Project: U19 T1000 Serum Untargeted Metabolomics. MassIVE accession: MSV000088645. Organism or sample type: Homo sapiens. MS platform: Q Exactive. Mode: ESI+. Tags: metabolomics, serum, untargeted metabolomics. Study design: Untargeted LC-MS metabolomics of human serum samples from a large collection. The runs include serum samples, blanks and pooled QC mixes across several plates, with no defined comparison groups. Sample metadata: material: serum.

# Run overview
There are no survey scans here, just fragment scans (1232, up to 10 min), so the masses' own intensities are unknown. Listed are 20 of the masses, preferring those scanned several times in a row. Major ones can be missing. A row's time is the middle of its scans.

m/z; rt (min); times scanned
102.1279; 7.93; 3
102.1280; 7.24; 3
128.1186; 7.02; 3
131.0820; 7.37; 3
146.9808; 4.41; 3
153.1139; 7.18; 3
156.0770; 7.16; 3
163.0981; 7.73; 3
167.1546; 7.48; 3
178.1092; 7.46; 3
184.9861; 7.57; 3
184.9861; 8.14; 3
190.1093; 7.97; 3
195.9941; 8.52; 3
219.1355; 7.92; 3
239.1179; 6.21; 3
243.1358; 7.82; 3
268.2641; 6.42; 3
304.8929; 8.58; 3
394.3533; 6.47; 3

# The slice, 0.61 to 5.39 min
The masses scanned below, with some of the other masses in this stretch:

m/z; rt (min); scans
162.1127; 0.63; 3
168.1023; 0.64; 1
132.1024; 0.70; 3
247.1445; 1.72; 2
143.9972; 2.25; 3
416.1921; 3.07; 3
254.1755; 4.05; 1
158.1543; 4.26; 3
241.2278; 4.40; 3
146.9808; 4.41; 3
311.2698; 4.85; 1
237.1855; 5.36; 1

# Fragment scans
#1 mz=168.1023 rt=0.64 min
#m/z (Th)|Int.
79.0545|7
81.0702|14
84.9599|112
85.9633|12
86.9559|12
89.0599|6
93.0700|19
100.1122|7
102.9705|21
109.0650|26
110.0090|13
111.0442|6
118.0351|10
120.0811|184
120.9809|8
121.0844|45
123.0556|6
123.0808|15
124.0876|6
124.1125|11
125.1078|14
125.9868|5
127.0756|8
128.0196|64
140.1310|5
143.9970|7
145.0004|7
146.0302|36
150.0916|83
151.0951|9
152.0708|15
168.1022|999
Ion formula C9H14NO2+; adduct and structure open. Estimated probability 0.99.
Chance of each structure for C9H13NO2 [M+H]+: 0.13 (4-methoxy-3,5-dimethyl-2-pyridinyl)methanol, COc1c(C)cnc(CO)c1C; 0.87 other
Fragment ions: m/z 81.0702 C6H9+ loss of C3H5NO2; m/z 93.0700 C7H9+ loss of C2H5NO2; m/z 109.0650 C7H9O+ loss of C2H5NO; m/z 120.0811 C8H10N+ loss of CH4O2; m/z 123.0808 C8H11O+ loss of CH3NO; m/z 124.1125 C8H14N+ loss of CO2; m/z 127.0756 C7H11O2+ loss of C2H3N; m/z 150.0916 C9H12NO+ loss of H2O; m/z 152.0708 C8H10NO2+ loss of CH4; m/z 168.1022 C9H14NO2+ precursor

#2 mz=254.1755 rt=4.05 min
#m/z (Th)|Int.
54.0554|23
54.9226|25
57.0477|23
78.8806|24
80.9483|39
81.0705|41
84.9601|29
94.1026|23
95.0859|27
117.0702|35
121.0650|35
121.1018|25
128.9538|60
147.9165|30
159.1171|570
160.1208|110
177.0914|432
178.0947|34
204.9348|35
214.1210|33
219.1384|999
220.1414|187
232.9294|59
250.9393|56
C14H24NO3+; most likely C14H20O3 as [M+NH4]+. No structure assigned. Estimated probability 0.97. Class: Prenol lipids.
Fragment ions: m/z 81.0705 C6H9+; m/z 159.1171 C12H15+; m/z 177.0914 C11H13O2+; m/z 219.1384 C14H19O2+ loss of H2O + NH3

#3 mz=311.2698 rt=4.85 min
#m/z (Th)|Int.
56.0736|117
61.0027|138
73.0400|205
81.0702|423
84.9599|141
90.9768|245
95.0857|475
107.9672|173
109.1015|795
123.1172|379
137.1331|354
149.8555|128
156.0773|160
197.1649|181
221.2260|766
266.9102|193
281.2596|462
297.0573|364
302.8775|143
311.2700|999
Ion formula C18H35N2O2+; adduct and structure open. Estimated probability 0.96.
Fragment ions: m/z 73.0400 C2H5N2O+; m/z 81.0702 C6H9+; m/z 95.0857 C7H11+; m/z 109.1015 C8H13+; m/z 123.1172 C9H15+; m/z 137.1331 C10H17+; m/z 197.1649 C11H21N2O+; m/z 221.2260 C16H29+ loss of C2H6N2O2; m/z 281.2596 C17H33N2O+ loss of CH2O; m/z 311.2700 C18H35N2O2+ precursor

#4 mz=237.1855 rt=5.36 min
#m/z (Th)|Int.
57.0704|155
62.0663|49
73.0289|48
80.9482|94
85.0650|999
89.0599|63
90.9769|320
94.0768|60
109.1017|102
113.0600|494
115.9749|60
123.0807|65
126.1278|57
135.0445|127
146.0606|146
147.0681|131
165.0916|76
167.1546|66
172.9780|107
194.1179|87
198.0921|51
Ion formula C15H25O2+; adduct and structure open. Estimated probability 1.00.
Fragment ions: m/z 57.0704 C4H9+; m/z 73.0289 C3H5O2+; m/z 85.0650 C5H9O+; m/z 109.1017 C8H13+; m/z 113.0600 C6H9O2+; m/z 123.0807 C8H11O+; m/z 165.0916 C10H13O2+ loss of C5H12

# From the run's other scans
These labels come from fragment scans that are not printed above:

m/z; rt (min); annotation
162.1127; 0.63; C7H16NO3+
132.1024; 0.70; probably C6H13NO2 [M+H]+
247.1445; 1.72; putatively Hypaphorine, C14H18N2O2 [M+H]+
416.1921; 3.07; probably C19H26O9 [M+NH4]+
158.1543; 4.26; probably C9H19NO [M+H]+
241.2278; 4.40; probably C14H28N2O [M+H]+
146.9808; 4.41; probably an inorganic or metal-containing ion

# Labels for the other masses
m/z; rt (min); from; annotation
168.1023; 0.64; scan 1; C9H14NO2+
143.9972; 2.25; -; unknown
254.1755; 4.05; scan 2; probably C14H20O3 [M+NH4]+
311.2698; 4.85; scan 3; C18H35N2O2+
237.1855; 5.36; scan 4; C15H25O2+